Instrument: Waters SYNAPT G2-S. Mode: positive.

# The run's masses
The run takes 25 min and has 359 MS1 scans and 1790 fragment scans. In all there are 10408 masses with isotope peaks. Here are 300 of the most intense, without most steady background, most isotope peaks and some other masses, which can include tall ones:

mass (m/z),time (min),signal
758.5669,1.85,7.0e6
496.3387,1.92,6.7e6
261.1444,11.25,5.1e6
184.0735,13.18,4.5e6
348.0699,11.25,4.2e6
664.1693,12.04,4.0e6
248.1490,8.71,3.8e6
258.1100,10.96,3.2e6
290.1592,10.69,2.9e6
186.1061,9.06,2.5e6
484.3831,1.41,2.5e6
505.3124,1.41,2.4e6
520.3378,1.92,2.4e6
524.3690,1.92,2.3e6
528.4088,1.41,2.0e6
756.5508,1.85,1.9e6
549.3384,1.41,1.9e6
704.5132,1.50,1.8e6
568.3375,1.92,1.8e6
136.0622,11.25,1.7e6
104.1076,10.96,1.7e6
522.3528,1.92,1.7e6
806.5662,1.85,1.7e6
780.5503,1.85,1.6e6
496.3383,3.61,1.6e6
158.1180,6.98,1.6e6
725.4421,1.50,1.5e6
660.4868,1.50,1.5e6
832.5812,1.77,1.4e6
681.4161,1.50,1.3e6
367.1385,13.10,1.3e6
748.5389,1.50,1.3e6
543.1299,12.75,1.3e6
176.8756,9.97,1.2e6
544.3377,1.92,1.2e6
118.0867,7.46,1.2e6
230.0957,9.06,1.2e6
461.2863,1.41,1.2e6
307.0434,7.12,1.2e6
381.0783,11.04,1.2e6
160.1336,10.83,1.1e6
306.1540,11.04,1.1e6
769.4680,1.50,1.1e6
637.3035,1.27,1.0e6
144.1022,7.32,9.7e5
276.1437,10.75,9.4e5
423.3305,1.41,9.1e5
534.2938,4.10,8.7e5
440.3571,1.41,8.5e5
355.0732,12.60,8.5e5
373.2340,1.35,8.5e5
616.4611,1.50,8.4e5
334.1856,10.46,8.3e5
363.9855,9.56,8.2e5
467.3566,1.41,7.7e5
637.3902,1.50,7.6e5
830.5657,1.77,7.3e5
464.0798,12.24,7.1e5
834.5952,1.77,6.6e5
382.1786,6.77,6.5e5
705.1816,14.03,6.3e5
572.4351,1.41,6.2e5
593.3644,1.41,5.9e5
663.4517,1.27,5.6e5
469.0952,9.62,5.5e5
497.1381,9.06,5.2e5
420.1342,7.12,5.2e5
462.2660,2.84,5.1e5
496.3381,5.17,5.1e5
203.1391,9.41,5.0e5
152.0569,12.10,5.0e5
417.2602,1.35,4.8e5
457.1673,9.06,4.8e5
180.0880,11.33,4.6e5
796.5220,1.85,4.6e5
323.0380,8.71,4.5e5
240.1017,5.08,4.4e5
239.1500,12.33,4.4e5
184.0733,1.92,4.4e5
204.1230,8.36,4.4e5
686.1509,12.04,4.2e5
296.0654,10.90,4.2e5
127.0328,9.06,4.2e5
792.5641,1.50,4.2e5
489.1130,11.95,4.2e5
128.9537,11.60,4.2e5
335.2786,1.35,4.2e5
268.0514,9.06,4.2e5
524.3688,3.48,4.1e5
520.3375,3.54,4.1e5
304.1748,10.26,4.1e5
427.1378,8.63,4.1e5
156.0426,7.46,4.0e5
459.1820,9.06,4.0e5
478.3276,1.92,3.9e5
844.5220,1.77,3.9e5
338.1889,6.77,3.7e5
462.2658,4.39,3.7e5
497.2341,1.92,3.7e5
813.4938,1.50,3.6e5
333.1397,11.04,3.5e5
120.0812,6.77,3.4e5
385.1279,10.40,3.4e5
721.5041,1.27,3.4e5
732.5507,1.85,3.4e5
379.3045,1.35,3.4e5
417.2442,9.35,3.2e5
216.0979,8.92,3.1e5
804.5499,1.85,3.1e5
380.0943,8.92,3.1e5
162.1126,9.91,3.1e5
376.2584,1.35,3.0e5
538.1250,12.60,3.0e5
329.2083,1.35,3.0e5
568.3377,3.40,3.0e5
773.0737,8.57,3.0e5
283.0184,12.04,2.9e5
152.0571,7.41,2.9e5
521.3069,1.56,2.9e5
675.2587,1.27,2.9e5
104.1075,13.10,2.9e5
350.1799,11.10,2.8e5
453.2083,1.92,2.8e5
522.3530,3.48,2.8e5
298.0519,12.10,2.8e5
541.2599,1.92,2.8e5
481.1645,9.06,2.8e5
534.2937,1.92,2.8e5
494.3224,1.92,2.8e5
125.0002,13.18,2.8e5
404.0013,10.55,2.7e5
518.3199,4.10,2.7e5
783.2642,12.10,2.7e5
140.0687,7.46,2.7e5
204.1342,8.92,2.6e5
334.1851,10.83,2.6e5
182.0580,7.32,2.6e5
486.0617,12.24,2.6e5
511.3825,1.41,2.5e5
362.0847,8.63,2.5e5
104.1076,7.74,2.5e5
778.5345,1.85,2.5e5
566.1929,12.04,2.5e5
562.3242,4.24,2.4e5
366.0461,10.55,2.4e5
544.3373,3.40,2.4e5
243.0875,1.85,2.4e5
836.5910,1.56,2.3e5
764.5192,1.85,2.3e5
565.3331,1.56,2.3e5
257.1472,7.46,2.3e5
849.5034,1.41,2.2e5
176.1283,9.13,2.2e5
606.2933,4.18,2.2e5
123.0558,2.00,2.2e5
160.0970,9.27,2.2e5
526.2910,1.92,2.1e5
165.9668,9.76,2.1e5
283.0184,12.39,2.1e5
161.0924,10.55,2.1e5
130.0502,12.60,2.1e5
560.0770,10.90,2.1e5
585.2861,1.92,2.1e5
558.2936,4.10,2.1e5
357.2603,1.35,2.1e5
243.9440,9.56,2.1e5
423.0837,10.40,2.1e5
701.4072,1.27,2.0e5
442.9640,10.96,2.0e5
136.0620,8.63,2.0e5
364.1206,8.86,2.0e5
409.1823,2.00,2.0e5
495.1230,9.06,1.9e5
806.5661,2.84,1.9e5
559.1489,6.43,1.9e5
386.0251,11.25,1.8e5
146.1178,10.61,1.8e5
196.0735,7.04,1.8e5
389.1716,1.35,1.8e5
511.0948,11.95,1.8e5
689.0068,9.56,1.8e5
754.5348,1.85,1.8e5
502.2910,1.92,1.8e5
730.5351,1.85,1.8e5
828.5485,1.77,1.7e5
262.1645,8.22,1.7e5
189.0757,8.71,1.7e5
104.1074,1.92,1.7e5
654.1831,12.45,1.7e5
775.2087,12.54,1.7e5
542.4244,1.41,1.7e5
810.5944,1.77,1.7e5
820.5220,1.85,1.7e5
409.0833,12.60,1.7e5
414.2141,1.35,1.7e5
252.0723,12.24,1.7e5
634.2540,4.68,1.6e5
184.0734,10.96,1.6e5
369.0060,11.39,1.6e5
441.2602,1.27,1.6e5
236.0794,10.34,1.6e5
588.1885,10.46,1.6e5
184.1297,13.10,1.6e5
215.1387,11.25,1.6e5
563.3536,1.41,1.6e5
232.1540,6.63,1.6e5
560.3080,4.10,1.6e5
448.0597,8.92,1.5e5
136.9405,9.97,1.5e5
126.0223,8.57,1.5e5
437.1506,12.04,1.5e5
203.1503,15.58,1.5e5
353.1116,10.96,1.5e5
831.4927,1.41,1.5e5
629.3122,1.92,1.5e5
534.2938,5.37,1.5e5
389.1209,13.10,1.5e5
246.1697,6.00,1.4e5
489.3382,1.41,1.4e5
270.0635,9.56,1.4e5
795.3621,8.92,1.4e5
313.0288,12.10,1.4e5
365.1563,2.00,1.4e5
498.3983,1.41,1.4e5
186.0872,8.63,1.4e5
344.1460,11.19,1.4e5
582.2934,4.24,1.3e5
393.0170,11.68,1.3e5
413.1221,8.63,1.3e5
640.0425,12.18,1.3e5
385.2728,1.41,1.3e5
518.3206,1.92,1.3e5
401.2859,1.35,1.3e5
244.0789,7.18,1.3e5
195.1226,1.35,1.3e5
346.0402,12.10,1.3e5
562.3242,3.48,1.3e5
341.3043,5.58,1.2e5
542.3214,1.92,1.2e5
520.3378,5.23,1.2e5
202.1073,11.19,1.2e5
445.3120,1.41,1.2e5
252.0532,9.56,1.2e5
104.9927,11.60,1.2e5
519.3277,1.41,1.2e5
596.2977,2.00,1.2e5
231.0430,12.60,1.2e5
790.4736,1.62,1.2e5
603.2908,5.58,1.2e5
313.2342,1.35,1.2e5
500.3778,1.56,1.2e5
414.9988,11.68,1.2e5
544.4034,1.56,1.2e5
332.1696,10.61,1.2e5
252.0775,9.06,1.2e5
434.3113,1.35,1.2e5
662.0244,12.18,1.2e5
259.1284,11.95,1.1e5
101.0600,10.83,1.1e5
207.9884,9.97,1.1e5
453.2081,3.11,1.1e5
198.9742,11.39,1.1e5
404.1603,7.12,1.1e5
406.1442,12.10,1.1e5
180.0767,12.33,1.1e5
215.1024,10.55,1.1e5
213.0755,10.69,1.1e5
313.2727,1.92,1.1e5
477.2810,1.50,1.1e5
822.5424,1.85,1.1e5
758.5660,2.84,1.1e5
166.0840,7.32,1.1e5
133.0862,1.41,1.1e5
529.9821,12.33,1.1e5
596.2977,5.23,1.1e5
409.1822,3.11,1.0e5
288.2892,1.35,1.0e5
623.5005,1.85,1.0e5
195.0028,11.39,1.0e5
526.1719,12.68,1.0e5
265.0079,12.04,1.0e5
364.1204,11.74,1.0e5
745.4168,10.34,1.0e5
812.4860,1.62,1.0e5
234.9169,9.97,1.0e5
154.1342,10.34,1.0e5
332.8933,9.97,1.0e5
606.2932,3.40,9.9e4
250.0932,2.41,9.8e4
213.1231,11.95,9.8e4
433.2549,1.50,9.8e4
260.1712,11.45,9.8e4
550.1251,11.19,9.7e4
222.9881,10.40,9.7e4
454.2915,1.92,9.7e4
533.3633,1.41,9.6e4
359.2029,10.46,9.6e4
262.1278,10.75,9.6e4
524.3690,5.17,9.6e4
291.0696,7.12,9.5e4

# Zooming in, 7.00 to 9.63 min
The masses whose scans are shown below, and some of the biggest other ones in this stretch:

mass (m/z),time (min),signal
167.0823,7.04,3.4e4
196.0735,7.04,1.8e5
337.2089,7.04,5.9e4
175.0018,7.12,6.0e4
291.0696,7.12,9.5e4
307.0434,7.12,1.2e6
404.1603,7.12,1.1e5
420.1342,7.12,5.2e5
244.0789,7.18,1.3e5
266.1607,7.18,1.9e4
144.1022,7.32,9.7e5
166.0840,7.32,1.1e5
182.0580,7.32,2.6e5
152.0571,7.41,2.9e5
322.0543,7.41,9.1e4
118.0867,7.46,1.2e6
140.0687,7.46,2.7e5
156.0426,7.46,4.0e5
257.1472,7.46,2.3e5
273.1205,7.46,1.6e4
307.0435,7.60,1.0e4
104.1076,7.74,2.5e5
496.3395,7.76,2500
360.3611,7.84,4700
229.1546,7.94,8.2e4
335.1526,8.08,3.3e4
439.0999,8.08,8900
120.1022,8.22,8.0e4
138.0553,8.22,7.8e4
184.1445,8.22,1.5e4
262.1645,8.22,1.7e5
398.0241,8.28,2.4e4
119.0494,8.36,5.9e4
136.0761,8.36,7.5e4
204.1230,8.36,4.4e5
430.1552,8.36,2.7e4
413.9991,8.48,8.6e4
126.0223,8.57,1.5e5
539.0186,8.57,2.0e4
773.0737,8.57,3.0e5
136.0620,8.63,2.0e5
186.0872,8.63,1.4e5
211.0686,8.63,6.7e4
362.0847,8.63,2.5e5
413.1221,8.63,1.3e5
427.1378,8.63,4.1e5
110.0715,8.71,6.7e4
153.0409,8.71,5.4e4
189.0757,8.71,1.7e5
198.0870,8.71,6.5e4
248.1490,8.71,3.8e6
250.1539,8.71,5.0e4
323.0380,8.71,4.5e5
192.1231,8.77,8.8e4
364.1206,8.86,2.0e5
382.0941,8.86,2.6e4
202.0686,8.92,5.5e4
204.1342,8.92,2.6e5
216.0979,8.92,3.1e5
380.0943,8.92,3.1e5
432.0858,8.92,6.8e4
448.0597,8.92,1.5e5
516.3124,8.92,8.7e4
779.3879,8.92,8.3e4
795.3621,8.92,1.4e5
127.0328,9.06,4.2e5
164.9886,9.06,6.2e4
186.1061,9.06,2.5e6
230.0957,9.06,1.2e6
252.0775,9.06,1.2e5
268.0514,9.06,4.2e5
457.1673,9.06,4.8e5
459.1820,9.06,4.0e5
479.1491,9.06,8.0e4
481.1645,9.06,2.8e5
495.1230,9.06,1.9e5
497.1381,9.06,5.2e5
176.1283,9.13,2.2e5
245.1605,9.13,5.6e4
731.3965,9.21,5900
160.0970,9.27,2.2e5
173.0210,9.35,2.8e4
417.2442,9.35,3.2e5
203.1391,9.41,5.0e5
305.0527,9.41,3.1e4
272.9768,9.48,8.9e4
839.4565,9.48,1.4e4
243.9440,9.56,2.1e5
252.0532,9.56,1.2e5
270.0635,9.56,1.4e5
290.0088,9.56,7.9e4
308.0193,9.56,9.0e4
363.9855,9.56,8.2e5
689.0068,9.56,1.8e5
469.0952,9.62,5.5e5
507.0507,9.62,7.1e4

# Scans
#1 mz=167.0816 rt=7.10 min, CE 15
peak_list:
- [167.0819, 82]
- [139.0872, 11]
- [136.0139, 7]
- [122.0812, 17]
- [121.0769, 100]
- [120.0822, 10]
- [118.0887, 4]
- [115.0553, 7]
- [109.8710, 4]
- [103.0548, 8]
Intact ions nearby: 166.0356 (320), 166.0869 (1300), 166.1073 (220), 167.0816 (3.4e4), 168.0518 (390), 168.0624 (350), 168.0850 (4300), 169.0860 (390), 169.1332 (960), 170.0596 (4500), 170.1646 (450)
Best ion formula, uncertain: C8H11N2O2+. This scan alone may not settle the call. (p = 0.85).
Fragment ions:
- 121.0769: C7H9N2+
- 139.0872: C7H11N2O+
- 167.0819: C8H11N2O2+ precursor

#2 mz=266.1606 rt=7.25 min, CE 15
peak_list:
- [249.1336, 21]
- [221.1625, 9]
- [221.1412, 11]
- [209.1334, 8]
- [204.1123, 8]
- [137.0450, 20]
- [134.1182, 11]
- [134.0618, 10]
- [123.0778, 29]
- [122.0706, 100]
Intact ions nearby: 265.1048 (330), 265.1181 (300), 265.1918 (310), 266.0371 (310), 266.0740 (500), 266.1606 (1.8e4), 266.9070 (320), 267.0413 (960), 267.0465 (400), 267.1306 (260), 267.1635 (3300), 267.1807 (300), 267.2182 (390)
Mass differences fit CH3NO to 221.1412. By mass alone: 134.1182 C6H16NO2+. No formula scored well. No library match.

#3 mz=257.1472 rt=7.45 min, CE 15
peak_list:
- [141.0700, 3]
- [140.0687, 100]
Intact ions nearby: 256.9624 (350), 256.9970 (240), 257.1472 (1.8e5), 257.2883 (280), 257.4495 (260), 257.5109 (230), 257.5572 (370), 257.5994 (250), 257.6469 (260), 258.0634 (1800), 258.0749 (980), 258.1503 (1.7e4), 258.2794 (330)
The ion is C10H22N2NaO4+. Another ion of the same compound would help confirm this. (p = 0.95).
Fragment ions:
- 140.0687: C5H11NNaO2+

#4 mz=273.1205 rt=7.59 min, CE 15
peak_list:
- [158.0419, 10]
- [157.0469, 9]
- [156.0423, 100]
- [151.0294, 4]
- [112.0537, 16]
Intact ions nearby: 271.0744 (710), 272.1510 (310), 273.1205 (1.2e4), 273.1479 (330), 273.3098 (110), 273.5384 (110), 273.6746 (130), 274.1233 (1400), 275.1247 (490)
The ion is C10H22KN2O4+. Another ion of the same compound would help confirm this. (p = 0.95).
Fragment ions:
- 156.0423: C5H11KNO2+

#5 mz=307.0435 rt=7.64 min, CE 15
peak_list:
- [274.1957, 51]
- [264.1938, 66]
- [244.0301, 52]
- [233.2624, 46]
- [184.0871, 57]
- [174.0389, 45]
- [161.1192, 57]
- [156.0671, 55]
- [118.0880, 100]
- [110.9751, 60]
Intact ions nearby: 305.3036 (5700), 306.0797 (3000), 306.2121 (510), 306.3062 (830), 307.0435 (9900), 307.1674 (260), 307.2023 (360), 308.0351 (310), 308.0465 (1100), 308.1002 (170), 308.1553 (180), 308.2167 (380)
No formula scored well. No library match.

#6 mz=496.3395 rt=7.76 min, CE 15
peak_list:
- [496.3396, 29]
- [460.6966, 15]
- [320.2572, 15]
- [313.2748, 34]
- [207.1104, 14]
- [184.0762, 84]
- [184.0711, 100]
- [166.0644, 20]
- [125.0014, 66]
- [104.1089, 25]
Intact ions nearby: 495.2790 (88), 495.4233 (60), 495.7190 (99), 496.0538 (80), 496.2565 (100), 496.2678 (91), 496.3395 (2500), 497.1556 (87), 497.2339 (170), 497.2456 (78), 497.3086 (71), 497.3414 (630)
The ion is C24H51NO7P+. This scan alone may not settle the call.

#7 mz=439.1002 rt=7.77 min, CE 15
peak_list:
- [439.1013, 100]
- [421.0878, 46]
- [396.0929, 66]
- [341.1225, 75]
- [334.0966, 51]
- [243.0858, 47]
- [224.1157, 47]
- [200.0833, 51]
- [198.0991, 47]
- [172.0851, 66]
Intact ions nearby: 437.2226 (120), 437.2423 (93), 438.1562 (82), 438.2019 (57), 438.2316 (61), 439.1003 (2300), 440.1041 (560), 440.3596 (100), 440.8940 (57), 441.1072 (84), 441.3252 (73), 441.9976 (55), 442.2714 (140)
C17H20N4O8P+; most likely C17H19N4O8P as [M+H]+. No structure assigned.

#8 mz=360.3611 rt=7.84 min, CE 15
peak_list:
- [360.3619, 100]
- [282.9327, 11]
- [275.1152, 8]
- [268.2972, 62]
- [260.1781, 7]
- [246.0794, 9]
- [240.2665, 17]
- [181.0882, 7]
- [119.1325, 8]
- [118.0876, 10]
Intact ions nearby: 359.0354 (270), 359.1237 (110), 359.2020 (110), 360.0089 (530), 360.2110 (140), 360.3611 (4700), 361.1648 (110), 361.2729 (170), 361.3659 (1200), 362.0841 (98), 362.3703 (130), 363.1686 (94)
Best ion formula, uncertain: C25H46N+.

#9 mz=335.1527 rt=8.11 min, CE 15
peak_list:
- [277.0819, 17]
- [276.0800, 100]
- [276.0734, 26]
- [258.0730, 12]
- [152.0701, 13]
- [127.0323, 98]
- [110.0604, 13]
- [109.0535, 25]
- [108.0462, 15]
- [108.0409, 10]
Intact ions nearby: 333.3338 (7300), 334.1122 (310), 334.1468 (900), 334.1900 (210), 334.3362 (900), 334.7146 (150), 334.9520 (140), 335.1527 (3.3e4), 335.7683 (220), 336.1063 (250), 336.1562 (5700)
Mass differences fit C3H9N to 276.0800. By mass alone: 110.0604 C6H8NO+. Ranked ion formulas (unconfirmed): C16H23N4O2S+ 0.14. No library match.

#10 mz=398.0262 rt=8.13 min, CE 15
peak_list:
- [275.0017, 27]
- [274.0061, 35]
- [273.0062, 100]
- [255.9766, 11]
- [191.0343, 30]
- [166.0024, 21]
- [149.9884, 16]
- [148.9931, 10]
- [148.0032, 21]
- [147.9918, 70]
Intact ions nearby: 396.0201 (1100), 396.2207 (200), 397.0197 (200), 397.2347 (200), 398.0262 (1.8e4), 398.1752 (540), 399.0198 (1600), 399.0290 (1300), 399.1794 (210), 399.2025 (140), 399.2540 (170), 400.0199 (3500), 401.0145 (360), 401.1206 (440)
Ranked ion formulas (unconfirmed): C15H13FN3O5S2+ 0.21. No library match.

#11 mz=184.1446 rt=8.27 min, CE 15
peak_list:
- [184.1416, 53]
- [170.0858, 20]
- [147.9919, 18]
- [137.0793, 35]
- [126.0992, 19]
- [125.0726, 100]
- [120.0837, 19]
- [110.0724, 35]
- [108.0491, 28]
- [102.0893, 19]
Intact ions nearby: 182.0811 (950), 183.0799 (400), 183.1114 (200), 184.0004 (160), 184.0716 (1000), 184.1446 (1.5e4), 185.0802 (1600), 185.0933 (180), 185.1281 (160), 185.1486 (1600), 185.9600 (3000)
Mass differences fit C3H9N to 125.0726. No formula scored well. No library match.

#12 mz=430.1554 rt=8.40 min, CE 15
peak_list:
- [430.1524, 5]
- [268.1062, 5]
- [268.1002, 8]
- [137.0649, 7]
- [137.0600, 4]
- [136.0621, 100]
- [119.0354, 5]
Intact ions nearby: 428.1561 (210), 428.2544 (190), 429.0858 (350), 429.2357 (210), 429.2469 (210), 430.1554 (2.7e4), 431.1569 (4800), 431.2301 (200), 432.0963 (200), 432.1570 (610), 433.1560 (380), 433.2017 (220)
C16H24N5O9+; most likely C16H23N5O9 as [M+H]+. No structure assigned. (p = 0.97).
Fragment ions:
- 119.0354: C5H3N4+
- 136.0621: C5H6N5+
Candidates for C16H23N5O9 [M+H]+, with the chance of each:
- Nc1ncnc2c1ncn2C1OC(CO)C(OC2OC(CO)C(O)C(O)C2O)C1O 22%
- Nc1ncnc2c1ncn2C1OC(COC2OC(CO)C(O)C(O)C2O)C(O)C1O (in silico) 13%
- none of these 65%

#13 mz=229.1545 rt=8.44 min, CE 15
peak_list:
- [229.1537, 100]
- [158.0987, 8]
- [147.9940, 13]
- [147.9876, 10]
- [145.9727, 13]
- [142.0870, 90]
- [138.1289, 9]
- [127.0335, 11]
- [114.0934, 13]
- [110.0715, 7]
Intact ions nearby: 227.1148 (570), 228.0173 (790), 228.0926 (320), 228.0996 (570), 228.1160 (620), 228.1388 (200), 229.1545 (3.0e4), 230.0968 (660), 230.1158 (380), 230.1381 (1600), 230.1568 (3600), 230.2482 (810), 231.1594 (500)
By mass alone: 142.0870 C7H12NO2+. No formula scored well. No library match.

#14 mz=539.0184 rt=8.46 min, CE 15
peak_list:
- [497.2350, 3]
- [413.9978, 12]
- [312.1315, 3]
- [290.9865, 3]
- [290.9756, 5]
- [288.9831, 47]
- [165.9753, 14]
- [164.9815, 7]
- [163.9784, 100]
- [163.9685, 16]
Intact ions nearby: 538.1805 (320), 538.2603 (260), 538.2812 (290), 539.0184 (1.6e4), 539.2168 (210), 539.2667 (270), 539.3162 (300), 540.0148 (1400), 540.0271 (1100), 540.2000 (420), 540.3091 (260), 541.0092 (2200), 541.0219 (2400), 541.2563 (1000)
Likely inorganic or metal-containing ion. (p = 0.80)

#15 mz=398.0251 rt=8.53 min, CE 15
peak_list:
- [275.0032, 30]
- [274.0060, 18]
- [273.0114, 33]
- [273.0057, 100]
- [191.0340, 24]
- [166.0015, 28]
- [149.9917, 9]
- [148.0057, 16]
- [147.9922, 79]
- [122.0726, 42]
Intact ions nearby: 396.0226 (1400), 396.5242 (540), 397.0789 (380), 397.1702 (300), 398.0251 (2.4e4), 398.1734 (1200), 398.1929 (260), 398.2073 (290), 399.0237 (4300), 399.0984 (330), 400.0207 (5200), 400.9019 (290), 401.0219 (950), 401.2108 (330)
Ranked ion formulas (unconfirmed): C15H10F2N3O6S+ 0.08. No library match.

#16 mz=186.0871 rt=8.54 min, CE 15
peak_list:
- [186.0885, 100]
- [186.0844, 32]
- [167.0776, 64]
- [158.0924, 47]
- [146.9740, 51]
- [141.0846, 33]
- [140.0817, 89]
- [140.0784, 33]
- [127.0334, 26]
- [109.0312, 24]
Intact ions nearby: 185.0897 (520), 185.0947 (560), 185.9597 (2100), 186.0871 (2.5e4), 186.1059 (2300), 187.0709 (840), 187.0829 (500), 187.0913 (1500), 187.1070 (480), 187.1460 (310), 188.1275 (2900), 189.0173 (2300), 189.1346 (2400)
Best ion formula, uncertain: C7H12N3O3+.

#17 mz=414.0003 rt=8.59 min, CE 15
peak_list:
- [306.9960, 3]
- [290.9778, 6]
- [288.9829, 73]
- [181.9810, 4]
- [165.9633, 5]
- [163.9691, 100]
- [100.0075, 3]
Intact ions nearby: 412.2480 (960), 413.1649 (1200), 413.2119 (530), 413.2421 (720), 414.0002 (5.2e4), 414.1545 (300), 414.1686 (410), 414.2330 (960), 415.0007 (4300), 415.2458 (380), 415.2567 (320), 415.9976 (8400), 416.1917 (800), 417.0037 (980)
Likely inorganic or metal-containing ion. (p = 0.80)

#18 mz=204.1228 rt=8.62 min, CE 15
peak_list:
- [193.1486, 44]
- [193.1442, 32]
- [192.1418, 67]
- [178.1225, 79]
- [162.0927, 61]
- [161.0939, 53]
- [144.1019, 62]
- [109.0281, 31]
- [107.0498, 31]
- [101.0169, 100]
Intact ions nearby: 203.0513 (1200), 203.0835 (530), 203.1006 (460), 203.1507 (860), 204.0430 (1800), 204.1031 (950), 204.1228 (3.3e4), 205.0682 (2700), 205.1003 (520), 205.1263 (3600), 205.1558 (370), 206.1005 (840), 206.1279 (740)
Mass differences fit C2H4O2 to 144.1019. No formula scored well. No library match.

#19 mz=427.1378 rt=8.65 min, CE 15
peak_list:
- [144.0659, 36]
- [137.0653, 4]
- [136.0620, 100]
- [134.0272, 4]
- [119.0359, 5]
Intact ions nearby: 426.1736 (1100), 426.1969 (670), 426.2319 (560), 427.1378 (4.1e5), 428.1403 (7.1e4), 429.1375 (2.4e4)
C16H23N6O6S+; most likely C16H22N6O6S as [M+H]+. No structure assigned. (p = 0.98).
Fragment ions:
- 119.0359: C5H3N4+
- 136.0620: C5H6N5+
- 144.0659: C6H10NO3+
Candidates for C16H22N6O6S [M+H]+, with the chance of each:
- CC(=O)NC(CCSCC1OC(n2cnc3c(N)ncnc32)C(O)C1O)C(=O)O (in silico) 21%
- none of these 79%

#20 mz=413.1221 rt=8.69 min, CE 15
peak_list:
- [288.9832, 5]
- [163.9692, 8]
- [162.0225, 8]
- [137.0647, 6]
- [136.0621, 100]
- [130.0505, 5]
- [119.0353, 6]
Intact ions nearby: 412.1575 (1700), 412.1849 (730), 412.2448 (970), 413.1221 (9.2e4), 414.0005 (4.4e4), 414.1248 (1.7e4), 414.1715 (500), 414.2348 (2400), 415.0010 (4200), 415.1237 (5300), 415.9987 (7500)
C15H21N6O6S+; most likely C15H20N6O6S as [M+H]+. No structure assigned. (p = 0.98).
Fragment ions:
- 119.0353: C5H3N4+
- 130.0505: C5H8NO3+
- 136.0621: C5H6N5+
- 162.0225: C5H8NO3S+
Candidates for C15H20N6O6S [M+H]+, with the chance of each:
- CC(=O)NC(CSCC1OC(n2cnc3c(N)ncnc32)C(O)C1O)C(=O)O (in silico) 22%
- none of these 78%

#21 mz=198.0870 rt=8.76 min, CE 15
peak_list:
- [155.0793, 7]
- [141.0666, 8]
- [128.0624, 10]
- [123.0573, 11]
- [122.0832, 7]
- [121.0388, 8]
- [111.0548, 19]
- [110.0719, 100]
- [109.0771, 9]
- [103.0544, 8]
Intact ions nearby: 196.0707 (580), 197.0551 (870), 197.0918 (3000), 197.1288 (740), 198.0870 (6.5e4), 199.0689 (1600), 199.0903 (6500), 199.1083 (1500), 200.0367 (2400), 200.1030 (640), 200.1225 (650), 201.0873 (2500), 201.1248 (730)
[M+H]+ of C8H11N3O3, probably N-Acetylhistidine, CC(=O)NC(Cc1cnc[nH]1)C(=O)O. This scan alone may not settle the call. (p = 0.81).
Fragment ions:
- 109.0771: C6H9N2+
- 110.0719: C5H8N3+ histidine immonium
- 111.0548: C5H7N2O+
- 141.0666: C6H9N2O2+ (piece *C(Cc1cnc[nH]1)C(=O)O)
Candidates for C8H11N3O3 [M+H]+, with the chance of each:
- N-Acetylhistidine, CC(=O)NC(Cc1cnc[nH]1)C(=O)O 81%
- none of these 19%

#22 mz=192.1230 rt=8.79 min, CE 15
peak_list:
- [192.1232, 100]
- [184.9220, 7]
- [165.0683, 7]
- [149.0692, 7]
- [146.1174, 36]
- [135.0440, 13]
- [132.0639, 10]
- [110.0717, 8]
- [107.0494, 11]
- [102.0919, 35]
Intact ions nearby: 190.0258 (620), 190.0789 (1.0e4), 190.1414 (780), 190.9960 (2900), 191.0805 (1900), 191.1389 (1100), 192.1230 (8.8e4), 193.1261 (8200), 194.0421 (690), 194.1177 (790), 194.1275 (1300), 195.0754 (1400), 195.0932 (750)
Best ion formula, uncertain: C8H18NO4+. This scan alone may not settle the call.

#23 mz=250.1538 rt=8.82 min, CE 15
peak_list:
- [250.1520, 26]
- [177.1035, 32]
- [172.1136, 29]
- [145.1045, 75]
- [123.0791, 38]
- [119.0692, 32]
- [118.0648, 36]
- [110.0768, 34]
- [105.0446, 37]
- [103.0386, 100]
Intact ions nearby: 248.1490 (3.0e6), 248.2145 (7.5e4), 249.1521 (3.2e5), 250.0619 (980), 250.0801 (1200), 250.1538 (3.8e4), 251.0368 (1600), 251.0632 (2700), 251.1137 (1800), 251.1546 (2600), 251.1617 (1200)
By mass alone: 118.0648 C8H8N+, 105.0446 C6H5N2+. No formula scored well. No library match.

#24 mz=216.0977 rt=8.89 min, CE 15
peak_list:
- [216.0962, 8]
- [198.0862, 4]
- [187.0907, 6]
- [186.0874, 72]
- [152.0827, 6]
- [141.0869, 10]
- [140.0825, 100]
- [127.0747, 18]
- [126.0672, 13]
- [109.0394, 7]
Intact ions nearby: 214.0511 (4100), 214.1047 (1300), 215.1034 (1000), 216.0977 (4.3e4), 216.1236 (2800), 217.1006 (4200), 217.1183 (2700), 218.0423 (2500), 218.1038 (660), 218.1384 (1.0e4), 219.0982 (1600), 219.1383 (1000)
Mass differences fit CH2O to 186.0874. Ranked ion formulas (unconfirmed): C8H14N3O4+ 0.88. The first would be C8H13N3O4 as [M+H]+. Under C8H14N3O4+: fragment formulas: 186.0874 C7H12N3O3+, 152.0827 C7H10N3O+, 140.0825 C6H10N3O+, 127.0747 C7H11O2+, 126.0672 C5H8N3O+, 109.0394 C5H5N2O+. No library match.

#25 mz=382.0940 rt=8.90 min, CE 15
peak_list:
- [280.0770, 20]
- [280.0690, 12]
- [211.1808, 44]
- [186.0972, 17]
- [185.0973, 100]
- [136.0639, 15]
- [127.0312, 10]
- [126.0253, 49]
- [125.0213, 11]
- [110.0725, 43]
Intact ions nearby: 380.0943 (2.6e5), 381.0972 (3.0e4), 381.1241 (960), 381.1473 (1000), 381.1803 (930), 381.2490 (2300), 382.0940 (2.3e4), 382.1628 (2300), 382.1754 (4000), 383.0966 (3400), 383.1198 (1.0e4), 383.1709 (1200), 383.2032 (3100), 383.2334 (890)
No formula scored well. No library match.

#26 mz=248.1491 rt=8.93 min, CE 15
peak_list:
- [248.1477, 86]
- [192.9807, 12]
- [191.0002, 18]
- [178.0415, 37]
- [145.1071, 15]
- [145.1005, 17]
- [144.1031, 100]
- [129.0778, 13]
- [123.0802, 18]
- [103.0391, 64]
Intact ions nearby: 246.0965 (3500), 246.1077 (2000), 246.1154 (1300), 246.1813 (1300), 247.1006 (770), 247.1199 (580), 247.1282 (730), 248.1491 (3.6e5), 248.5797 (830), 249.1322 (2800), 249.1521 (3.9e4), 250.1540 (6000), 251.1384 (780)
By mass alone: 103.0391 C4H7O3+. No formula scored well. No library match.

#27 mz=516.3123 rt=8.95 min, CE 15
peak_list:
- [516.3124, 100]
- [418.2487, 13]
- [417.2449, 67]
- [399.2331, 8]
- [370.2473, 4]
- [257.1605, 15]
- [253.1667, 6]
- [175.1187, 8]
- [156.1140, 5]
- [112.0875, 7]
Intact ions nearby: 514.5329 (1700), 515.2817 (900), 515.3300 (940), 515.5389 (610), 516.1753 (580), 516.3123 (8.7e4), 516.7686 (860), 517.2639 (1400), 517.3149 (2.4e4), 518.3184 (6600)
C22H42N7O7+; most likely C22H41N7O7 as [M+H]+. No structure assigned. (p = 0.87).
Fragment ions:
- 112.0875: C5H10N3+
- 156.1140: C7H14N3O+
- 175.1187: C6H15N4O2+
- 253.1667: C12H21N4O2+
- 257.1605: C11H21N4O3+
- 417.2449: C17H33N6O6+
- 516.3124: C22H42N7O7+ precursor

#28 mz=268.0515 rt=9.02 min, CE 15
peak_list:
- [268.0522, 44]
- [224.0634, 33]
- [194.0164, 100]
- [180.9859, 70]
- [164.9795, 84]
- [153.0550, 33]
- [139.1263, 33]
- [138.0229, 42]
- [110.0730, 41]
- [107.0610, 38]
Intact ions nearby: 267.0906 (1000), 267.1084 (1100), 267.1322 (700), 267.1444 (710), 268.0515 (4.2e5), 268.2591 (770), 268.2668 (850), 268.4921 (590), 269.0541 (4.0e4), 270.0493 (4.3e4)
Best ion formula, uncertain: C9H15KN3O2S+. Another ion of the same compound would help confirm this. Much of the strong signal is not assigned to this ion.

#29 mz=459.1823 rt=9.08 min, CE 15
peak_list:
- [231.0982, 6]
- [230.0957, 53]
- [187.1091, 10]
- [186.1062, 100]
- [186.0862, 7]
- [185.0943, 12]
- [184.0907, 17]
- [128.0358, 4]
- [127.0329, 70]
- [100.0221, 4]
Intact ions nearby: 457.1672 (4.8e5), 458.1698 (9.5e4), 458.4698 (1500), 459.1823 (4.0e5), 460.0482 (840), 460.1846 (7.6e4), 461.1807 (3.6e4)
Elutes with scan 28, and together they fit one molecule, C9H15N3O2S, as [M+K]+ there and [2M+H]+ here. That would make the ion C18H31N6O4S2+.
Fragment ions:
- 127.0329: C5H7N2S+
- 184.0907: C8H14N3S+
- 185.0943: C11H11N3+•
- 186.1062: C8H16N3S+
- 230.0957: C9H16N3O2S+

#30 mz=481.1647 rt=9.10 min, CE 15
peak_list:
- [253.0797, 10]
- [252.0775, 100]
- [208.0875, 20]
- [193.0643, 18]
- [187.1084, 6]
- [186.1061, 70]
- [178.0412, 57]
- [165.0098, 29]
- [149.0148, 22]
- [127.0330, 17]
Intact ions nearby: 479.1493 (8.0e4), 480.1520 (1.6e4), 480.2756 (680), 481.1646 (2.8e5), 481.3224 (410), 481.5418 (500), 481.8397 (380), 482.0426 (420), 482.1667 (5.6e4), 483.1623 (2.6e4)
Appears at about the same time as scan 28, and the two masses fit one molecule, C9H15N3O2S, as [M+K]+ there and [2M+Na]+ here. [2M+Na]+ of C9H15N3O2S; a weak lead is Ergothioneine, C[N+](C)(C)C(Cc1cnc([S-])[nH]1)C(=O)O or something close to it. Another ion of the same compound would help confirm this. (p = 0.58).
Fragment ions:
- 127.0330: C5H7N2S+
- 149.0148: C5H6N2NaS+
- 165.0098: C5H6N2NaOS+
- 186.1061: C8H16N3S+

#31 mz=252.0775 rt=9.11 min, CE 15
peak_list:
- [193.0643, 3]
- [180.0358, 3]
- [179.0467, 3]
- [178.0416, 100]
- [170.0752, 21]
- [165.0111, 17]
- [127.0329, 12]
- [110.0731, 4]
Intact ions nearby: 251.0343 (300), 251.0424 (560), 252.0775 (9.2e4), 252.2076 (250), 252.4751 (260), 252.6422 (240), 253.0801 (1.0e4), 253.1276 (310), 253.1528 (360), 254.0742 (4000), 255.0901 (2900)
Elutes with scan 30, and together they fit one molecule, C9H15N3O2S, as [2M+Na]+ there and [M+Na]+ here. [M+Na]+ of C9H15N3O2S; best candidate, uncertain: Ergothioneine, C[N+](C)(C)C(Cc1cnc([S-])[nH]1)C(=O)O. (p = 0.69). Class: Carboxylic acids and derivatives. Another ion of the same compound would help confirm this.
Fragment ions:
- 127.0329: C5H7N2S+
- 165.0111: C7H5N2OS+
- 170.0752: C7H12N3S+
- 178.0416: C6H9N3NaS+

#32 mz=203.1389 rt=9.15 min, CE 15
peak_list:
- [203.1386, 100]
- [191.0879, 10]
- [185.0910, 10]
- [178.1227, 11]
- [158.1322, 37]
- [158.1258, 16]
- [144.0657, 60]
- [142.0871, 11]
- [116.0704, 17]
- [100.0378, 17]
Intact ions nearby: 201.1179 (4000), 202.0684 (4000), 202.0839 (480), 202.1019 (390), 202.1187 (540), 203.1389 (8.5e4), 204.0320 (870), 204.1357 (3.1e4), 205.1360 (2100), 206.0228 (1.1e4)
Mass differences fit C3H9N to 144.0657. By mass alone: 144.0657 C6H10NO3+, 142.0871 C7H12NO2+, 116.0704 C5H10NO2+. No formula scored well. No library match.

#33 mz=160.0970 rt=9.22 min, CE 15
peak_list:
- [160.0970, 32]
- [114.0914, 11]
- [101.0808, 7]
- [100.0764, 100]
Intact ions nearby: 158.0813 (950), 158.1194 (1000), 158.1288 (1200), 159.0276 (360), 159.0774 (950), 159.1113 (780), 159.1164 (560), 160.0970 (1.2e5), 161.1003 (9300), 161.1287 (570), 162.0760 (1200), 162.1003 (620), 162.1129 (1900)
C7H14NO3+; most likely C7H13NO3 as [M+H]+. No structure assigned. (p = 0.97).
Fragment ions:
- 100.0764: C5H10NO+
- 114.0914: C6H12NO+
- 160.0970: C7H14NO3+ precursor

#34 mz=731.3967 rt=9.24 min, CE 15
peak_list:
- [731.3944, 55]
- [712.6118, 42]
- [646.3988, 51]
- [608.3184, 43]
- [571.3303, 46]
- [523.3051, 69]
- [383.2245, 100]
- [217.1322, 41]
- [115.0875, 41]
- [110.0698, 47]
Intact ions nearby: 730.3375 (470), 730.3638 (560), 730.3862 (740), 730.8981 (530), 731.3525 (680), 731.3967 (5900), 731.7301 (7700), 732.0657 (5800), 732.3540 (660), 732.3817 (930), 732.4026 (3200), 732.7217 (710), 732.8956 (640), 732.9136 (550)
By mass alone: 115.0875 C5H11N2O+. No formula scored well. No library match. The spectrum may be mixed.

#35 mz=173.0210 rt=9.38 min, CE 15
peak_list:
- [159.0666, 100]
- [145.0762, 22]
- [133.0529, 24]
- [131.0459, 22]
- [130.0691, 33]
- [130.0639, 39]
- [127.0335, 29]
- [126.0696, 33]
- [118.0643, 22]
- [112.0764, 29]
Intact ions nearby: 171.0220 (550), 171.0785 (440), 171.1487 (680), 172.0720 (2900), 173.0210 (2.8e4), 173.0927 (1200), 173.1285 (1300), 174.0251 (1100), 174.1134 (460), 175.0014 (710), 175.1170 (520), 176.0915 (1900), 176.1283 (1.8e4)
No formula scored well. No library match.

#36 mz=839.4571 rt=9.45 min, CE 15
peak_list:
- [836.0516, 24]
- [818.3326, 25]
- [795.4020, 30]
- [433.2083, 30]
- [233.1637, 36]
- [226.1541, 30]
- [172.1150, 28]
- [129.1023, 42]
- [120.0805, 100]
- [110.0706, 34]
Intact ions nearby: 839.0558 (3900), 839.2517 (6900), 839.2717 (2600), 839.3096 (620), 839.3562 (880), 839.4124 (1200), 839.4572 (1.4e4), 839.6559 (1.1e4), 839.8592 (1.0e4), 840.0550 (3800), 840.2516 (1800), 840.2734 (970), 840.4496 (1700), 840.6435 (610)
By mass alone: 129.1023 C6H13N2O+, 120.0805 C8H10N+. No formula scored well. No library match. The spectrum may be mixed.

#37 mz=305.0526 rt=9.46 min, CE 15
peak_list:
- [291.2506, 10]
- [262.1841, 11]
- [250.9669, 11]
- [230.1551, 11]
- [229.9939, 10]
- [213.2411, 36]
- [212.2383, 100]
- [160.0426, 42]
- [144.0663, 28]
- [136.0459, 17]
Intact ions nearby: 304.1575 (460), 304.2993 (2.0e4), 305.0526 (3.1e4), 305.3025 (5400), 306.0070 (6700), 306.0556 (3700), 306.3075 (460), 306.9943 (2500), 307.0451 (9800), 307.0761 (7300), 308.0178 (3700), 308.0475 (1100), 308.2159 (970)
By mass alone: 144.0663 C6H10NO3+. No formula scored well. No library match.

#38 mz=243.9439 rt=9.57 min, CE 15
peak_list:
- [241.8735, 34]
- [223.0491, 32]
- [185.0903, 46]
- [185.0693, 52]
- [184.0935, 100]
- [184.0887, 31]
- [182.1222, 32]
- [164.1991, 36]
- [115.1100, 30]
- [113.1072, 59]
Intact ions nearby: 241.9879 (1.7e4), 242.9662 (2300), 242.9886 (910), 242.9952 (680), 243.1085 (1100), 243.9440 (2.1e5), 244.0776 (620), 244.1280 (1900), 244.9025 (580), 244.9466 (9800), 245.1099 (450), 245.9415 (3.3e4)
No formula scored well. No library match.

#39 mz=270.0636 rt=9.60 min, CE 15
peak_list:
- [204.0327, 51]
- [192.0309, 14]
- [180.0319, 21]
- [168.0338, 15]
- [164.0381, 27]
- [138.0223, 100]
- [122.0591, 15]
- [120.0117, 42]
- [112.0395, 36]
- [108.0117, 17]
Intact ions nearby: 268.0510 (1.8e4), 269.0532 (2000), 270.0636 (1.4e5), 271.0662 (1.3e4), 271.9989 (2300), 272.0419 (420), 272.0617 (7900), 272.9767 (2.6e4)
The ion is C8H16NO7S+. (p = 0.97).
Fragment ions:
- 108.0117: C2H6NO2S+
- 112.0395: C5H6NO2+
- 120.0117: C3H6NO2S+
- 138.0223: C3H8NO3S+
- 164.0381: C5H10NO3S+
- 168.0338: C4H10NO4S+
- 204.0327: C7H10NO4S+
Candidates for C8H17NO8S [M+H-H2O]+, with the chance of each:
- O=C(CNCCS(=O)(=O)O)C(O)C(O)C(O)CO 35%
- none of these 65%

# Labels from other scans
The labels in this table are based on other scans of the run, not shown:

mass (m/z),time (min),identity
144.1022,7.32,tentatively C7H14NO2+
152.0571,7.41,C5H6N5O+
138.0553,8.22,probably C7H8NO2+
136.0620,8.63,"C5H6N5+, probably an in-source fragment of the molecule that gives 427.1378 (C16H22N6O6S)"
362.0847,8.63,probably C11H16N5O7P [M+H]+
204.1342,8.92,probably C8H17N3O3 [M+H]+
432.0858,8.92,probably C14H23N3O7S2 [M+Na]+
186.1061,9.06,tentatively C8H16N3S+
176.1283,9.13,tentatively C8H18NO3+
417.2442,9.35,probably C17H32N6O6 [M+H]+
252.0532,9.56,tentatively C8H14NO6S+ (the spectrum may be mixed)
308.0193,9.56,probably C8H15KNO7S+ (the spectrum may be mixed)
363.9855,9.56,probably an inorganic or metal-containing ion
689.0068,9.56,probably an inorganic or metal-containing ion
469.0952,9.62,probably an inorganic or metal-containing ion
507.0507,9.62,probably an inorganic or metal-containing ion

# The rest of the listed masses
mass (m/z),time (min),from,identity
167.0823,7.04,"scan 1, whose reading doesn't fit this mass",unknown
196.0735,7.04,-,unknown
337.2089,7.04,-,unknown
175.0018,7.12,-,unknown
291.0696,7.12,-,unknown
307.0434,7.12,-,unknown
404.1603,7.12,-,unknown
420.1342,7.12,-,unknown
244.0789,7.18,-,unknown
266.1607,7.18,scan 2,unknown
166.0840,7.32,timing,probably [M+Na]+ of the molecule that gives 144.1022 (tentatively C7H13NO2)
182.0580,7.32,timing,probably [M+K]+ of the molecule that gives 144.1022 (tentatively C7H13NO2)
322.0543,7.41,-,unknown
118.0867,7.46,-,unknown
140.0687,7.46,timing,probably an in-source fragment of the molecule that gives 257.1472 (C10H22N2NaO4+)
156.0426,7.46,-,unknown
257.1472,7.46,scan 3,probably C10H22N2NaO4+
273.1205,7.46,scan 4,probably C10H22KN2O4+
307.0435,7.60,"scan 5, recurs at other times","unknown (perhaps background, or a peak's tail)"
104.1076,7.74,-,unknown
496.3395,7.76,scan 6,probably C24H51NO7P+
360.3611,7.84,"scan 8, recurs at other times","tentatively C25H46N+ (perhaps background, or a peak's tail)"
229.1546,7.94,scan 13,unknown
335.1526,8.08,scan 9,unknown
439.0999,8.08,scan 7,probably C17H19N4O8P [M+H]+
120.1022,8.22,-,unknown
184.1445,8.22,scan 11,unknown
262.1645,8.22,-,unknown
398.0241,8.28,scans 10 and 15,unknown
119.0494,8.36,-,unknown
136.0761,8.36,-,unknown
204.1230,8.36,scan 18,unknown
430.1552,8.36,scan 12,probably C16H23N5O9 [M+H]+
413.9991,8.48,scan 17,probably an inorganic or metal-containing ion
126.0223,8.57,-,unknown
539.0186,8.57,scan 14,probably an inorganic or metal-containing ion
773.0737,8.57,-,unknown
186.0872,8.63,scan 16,tentatively C7H12N3O3+
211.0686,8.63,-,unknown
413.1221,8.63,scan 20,probably C15H20N6O6S [M+H]+
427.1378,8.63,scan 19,probably C16H22N6O6S [M+H]+
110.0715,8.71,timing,probably an in-source fragment of the molecule that gives 198.0870 (likely N-Acetylhistidine)
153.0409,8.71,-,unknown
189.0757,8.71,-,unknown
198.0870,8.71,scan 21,"likely N-Acetylhistidine, C8H11N3O3 [M+H]+"
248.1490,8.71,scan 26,unknown
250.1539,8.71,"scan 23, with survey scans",probably an isotope peak of 248.1490
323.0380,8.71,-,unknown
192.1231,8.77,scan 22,tentatively C8H18NO4+
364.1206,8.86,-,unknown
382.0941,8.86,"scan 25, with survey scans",probably an isotope peak of 380.0943
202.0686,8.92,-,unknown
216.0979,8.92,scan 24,unknown
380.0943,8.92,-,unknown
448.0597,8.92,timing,probably [M+K]+ of the molecule that gives 432.0858 (C14H23N3O7S2)
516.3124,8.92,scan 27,probably C22H41N7O7 [M+H]+
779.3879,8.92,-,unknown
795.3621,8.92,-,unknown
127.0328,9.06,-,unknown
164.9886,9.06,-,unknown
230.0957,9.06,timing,probably [M+H]+ of the molecule that gives 252.0775 (tentatively Ergothioneine)
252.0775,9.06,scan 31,"tentatively Ergothioneine, C9H15N3O2S [M+Na]+"
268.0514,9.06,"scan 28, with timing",probably [M+K]+ of the molecule that gives 252.0775 (tentatively Ergothioneine)
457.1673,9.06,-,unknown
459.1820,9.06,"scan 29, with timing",probably [2M+H]+ of the molecule that gives 252.0775 (tentatively Ergothioneine)
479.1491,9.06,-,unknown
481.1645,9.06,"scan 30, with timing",probably [2M+Na]+ of the molecule that gives 252.0775 (tentatively Ergothioneine)
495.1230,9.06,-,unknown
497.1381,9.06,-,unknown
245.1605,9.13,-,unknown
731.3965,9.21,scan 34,unknown
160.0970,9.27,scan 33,probably C7H13NO3 [M+H]+
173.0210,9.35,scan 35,unknown
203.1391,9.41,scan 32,unknown
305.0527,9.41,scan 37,unknown
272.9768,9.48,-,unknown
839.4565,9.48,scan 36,unknown
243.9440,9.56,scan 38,unknown
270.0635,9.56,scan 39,C8H16NO7S+
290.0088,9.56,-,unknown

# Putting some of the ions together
- At 7.32 min, 3 masses probably come from one molecule, C7H13NO2: 144.1022 [M+H]+, 166.0840 [M+Na]+ and 182.0580 [M+K]+.
- At 8.63 min, 2 masses probably come from one molecule, C16H22N6O6S: 427.1378 [M+H]+ and 136.0620 fragment.
- At 8.71 min, 2 masses probably come from one molecule, likely N-Acetylhistidine (C8H11N3O3): 198.0870 [M+H]+ and 110.0715 fragment.
- At 8.92 min, 2 masses probably come from one molecule, C14H23N3O7S2: 432.0858 [M+Na]+ and 448.0597 [M+K]+.
- At 9.06 min, 5 masses probably come from one molecule, tentatively Ergothioneine (C9H15N3O2S): 252.0775 [M+Na]+, 230.0957 [M+H]+, 268.0514 [M+K]+, 459.1820 [2M+H]+ and 481.1645 [2M+Na]+.